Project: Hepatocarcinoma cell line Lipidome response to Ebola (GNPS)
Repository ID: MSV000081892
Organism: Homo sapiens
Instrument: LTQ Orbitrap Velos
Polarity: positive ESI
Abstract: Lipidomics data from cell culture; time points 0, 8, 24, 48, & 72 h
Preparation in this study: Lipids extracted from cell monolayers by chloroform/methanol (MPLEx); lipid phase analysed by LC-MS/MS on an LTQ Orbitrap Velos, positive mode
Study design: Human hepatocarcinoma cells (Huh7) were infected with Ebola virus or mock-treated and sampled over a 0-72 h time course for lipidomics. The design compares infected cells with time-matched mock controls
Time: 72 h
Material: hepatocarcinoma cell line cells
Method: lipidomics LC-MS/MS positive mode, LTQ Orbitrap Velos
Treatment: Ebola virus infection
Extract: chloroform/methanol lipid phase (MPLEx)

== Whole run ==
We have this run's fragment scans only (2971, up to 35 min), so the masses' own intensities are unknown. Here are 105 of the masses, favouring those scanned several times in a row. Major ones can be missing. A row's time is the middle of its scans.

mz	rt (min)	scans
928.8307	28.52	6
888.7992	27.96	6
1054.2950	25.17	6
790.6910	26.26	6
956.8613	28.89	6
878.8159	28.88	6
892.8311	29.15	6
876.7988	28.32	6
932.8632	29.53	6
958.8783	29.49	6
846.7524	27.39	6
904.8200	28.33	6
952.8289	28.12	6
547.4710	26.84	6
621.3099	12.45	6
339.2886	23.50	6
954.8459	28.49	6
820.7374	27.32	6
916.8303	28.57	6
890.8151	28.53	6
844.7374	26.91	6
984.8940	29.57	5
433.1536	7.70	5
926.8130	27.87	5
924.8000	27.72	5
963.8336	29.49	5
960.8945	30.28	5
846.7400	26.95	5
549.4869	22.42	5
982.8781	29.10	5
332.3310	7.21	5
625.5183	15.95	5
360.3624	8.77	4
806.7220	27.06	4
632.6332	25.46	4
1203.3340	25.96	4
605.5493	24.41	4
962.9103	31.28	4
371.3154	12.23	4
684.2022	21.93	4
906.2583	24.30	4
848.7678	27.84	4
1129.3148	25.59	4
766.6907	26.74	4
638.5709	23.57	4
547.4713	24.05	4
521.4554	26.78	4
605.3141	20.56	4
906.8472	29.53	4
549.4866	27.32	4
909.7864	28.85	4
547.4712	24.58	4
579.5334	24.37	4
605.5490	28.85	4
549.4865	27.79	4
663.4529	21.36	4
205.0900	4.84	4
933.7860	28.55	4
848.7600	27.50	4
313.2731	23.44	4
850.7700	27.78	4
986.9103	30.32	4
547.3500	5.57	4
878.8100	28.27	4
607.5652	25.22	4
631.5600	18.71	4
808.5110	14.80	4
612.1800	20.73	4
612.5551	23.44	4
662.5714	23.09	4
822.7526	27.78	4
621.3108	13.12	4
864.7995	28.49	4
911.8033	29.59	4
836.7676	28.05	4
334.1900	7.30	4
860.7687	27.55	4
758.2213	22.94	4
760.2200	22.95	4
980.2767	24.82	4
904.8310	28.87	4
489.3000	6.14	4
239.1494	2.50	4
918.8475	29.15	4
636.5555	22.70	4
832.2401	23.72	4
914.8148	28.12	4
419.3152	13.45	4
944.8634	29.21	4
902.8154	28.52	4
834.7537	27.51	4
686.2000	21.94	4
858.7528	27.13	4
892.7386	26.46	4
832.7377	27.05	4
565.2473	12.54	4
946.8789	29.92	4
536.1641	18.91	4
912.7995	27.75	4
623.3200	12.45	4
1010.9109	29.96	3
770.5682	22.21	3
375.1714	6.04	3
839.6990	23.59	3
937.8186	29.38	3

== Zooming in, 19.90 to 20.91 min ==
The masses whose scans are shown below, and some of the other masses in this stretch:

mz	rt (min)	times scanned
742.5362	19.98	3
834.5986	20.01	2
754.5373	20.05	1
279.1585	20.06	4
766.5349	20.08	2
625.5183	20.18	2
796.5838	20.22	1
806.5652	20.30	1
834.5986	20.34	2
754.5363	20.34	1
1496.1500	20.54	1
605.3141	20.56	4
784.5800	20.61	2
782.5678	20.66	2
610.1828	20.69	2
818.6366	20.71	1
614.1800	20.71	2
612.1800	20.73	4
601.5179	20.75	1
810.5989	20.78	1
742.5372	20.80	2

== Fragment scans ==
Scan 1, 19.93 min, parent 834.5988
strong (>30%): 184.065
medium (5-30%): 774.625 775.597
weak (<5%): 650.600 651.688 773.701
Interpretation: Ion formula probably C48H85NO8P+. This scan alone may not settle the call.

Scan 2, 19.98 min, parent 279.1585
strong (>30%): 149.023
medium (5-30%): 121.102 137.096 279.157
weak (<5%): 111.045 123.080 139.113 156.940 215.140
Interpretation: Tentatively Dibutyl phthalate, CCCCOC(=O)c1ccccc1C(=O)OCCCC or a related isomer (C16H22O4, [M+H]+). Likely class: Benzene and substituted derivatives.
Peak assignments:
m/z 111.045 C6H7O2+
m/z 121.102 C9H13+
m/z 123.080 C8H11O+
m/z 137.096 C9H13O+
m/z 139.113 C9H15O+
m/z 149.023 C8H5O3+
m/z 279.157 precursor

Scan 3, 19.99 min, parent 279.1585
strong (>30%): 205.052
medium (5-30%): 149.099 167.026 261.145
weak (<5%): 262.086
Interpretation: Composition C16H23O4+; not identified further. This scan alone may not settle the call. Much of the strong signal is not assigned to this ion.

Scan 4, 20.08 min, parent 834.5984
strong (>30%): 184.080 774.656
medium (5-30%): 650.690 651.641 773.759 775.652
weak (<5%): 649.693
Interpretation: Ion formula probably C48H85NO8P+. This scan alone may not settle the call. Much of the strong signal is not assigned to this ion.

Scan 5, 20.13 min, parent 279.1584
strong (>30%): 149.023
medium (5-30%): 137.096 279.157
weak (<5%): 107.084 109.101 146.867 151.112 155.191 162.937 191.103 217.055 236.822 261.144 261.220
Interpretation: C16H23O4+; most likely C16H22O4 as [M+H]+. No structure assigned. Likely class: Benzene and substituted derivatives.
Peak assignments:
m/z 109.101 C8H13+
m/z 137.096 C9H13O+
m/z 149.023 C8H5O3+
m/z 151.112 C10H15O+
m/z 279.157 precursor

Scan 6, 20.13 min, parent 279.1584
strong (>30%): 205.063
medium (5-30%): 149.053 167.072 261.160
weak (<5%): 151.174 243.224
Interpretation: Composition C16H23O4+; not identified further. This scan alone may not settle the call. Much of the strong signal is not assigned to this ion.

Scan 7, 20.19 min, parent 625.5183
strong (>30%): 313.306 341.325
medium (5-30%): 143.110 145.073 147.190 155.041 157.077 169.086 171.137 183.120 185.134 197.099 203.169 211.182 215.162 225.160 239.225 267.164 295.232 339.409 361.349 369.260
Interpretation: Composition C41H69O4+; not identified further. This scan alone may not settle the call. Much of the strong signal is not assigned to this ion.

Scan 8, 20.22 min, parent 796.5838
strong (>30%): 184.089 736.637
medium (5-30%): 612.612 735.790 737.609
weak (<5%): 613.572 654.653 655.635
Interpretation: Ion formula probably C45H83NO8P+.

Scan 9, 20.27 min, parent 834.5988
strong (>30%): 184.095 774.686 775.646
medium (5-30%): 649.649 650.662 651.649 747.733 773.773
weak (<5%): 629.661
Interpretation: Ion formula probably C48H85NO8P+. Much of the strong signal is not assigned to this ion.

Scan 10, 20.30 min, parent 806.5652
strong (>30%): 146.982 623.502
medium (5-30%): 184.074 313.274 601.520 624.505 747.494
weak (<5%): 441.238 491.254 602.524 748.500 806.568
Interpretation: Ion formula probably C44H82NNaO8P+. Likely class: Glycerophospholipids.
Peak assignments:
m/z 146.982 C2H5NaO4P+
m/z 313.274 C19H37O3+
m/z 491.254 C25H41NaO6P+
m/z 601.520 C39H69O4+
m/z 747.494 C41H73NaO8P+
m/z 806.568 precursor

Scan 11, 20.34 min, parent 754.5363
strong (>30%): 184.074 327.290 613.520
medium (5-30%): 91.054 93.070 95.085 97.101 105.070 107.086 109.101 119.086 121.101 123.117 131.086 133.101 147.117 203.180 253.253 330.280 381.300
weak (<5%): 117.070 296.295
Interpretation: Composition C42H77NO8P+; not identified further. Likely class: Glycerophospholipids.
Peak assignments:
m/z 91.054 C7H7+
m/z 93.070 C7H9+
m/z 95.085 C7H11+
m/z 97.101 C7H13+
m/z 105.070 C8H9+
m/z 107.086 C8H11+
m/z 109.101 C8H13+
m/z 117.070 C9H9+
m/z 119.086 C9H11+
m/z 121.101 C9H13+
m/z 123.117 C9H15+
m/z 131.086 C10H11+
m/z 133.101 C10H13+
m/z 147.117 C11H15+
m/z 184.074 C5H15NO4P+
m/z 203.180 C15H23+
m/z 253.253 C17H33O+
m/z 296.295 C19H38NO+
m/z 327.290 C20H39O3+
m/z 330.280 C22H36NO+
m/z 381.300 C23H41O4+
m/z 613.520 C40H69O4+

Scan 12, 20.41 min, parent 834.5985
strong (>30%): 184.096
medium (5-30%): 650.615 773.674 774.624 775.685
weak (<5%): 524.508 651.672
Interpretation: A weak lead: PC 40:6, C48H84NO8P, [M+H]+.
Peak assignments:
m/z 184.096 C9H14NO3+

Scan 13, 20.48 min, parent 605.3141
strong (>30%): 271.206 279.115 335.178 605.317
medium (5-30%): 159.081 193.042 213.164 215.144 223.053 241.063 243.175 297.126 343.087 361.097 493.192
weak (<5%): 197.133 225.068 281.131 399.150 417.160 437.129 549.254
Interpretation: Putatively Bis (2,4-di-tert-butylphenyl) pentaerythritol diphosphite (C33H50O6P2, [M+H]+): CC(C)(C)c1cc(C(C)(C)C)ccc1OP1OCC2(CO1)COP(Oc1ccc(C(C)(C)C)cc1C(C)(C)C)OC2.
Peak assignments:
m/z 159.081 C11H11O+
m/z 213.164 C16H21+
m/z 215.144 C15H19O+
m/z 223.053 C11H12O3P+
m/z 243.175 C17H23O+
m/z 271.206 C19H27O+
m/z 279.115 C15H20O3P+
m/z 335.178 C19H28O3P+
m/z 605.317 precursor

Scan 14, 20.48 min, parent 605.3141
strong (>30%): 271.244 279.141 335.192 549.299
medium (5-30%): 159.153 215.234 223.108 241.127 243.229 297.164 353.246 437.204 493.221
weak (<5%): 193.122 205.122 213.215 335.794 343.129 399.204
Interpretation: Composition C33H51O6P2+; not identified further. This scan alone may not settle the call.

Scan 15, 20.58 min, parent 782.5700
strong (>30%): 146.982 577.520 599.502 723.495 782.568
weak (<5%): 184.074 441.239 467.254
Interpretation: Probably PC 34:1, C42H82NO8P, as [M+Na]+.
Peak assignments:
m/z 146.982 C2H5NaO4P+
m/z 577.520 C37H69O4+
m/z 723.495 C39H73NaO8P+
m/z 782.568 precursor

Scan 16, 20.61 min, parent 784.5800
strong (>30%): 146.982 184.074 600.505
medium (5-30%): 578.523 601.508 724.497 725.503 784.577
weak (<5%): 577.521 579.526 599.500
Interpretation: A weak lead: PC 36:3, C44H82NO8P, [M+H]+. This scan alone may not settle the call.
Peak assignments:
m/z 184.074 C5H15NO4P+
m/z 784.577 precursor

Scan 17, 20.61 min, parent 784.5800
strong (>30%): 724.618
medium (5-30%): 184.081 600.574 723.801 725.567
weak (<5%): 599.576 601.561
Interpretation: Ion formula probably C44H83NO8P+. This scan alone may not settle the call. Much of the strong signal is not assigned to this ion.

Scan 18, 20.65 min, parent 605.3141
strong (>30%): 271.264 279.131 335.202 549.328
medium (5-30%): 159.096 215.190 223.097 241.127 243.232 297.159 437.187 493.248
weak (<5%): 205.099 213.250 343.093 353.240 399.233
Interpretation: Composition C33H51O6P2+; not identified further. This scan alone may not settle the call.

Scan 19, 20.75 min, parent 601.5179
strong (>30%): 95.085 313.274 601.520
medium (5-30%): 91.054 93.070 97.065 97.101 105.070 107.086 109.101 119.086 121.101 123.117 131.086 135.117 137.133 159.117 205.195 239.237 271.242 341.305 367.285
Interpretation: Composition C39H69O4+; not identified further. Likely class: Glycerolipids.
Peak assignments:
m/z 91.054 C7H7+
m/z 93.070 C7H9+
m/z 95.085 C7H11+
m/z 97.065 C6H9O+
m/z 97.101 C7H13+
m/z 105.070 C8H9+
m/z 107.086 C8H11+
m/z 109.101 C8H13+
m/z 119.086 C9H11+
m/z 121.101 C9H13+
m/z 123.117 C9H15+
m/z 131.086 C10H11+
m/z 135.117 C10H15+
m/z 137.133 C10H17+
m/z 159.117 C12H15+
m/z 205.195 C15H25+
m/z 239.237 C16H31O+
m/z 271.242 C20H31+
m/z 313.274 C19H37O3+
m/z 341.305 C21H41O3+
m/z 367.285 C22H39O4+
m/z 601.520 precursor

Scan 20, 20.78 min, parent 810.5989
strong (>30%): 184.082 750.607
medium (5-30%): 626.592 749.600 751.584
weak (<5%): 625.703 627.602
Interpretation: Ion formula probably C46H85NO8P+.

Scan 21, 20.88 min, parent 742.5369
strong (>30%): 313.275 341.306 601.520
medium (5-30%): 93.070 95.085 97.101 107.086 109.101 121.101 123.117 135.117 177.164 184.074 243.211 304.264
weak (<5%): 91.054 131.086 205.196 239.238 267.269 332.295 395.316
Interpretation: Composition C41H77NO8P+; not identified further.
Peak assignments:
m/z 93.070 C7H9+
m/z 95.085 C7H11+
m/z 97.101 C7H13+
m/z 107.086 C8H11+
m/z 109.101 C8H13+
m/z 121.101 C9H13+
m/z 123.117 C9H15+
m/z 131.086 C10H11+
m/z 135.117 C10H15+
m/z 177.164 C13H21+
m/z 184.074 C5H15NO4P+
m/z 205.196 C15H25+
m/z 243.211 C18H27+
m/z 267.269 C18H35O+
m/z 304.264 C20H34NO+
m/z 313.275 C19H37O3+
m/z 341.306 C21H41O3+
m/z 395.316 C24H43O4+
m/z 601.520 C39H69O4+

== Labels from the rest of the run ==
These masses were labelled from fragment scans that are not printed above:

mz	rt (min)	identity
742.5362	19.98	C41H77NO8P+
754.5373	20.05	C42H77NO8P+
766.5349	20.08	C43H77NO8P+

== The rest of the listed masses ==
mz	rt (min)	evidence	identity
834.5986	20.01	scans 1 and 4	tentatively C48H85NO8P+
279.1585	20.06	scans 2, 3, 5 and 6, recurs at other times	tentatively Dibutyl phthalate or an isomer, C16H22O4 [M+H]+, usually a lab contaminant (perhaps background, or a peak's tail)
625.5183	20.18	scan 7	probably C41H69O4+ (the spectrum may be mixed)
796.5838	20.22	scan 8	tentatively C45H83NO8P+
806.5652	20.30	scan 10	tentatively C44H82NNaO8P+
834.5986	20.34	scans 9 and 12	tentatively PC 40:6, C48H84NO8P [M+H]+
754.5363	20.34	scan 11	C42H77NO8P+
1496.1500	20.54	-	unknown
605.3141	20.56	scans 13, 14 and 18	putatively Bis (2,4-di-tert-butylphenyl) pentaerythritol diphosphite, C33H50O6P2 [M+H]+, usually a lab contaminant
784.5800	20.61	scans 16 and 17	tentatively PC 36:3, C44H82NO8P [M+H]+
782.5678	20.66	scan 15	likely PC 34:1, C42H82NO8P [M+Na]+
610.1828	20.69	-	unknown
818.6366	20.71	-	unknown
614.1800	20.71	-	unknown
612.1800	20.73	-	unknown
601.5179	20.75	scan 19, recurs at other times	C39H69O4+ (perhaps background, or a peak's tail)
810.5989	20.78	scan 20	tentatively C46H85NO8P+
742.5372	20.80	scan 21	C41H77NO8P+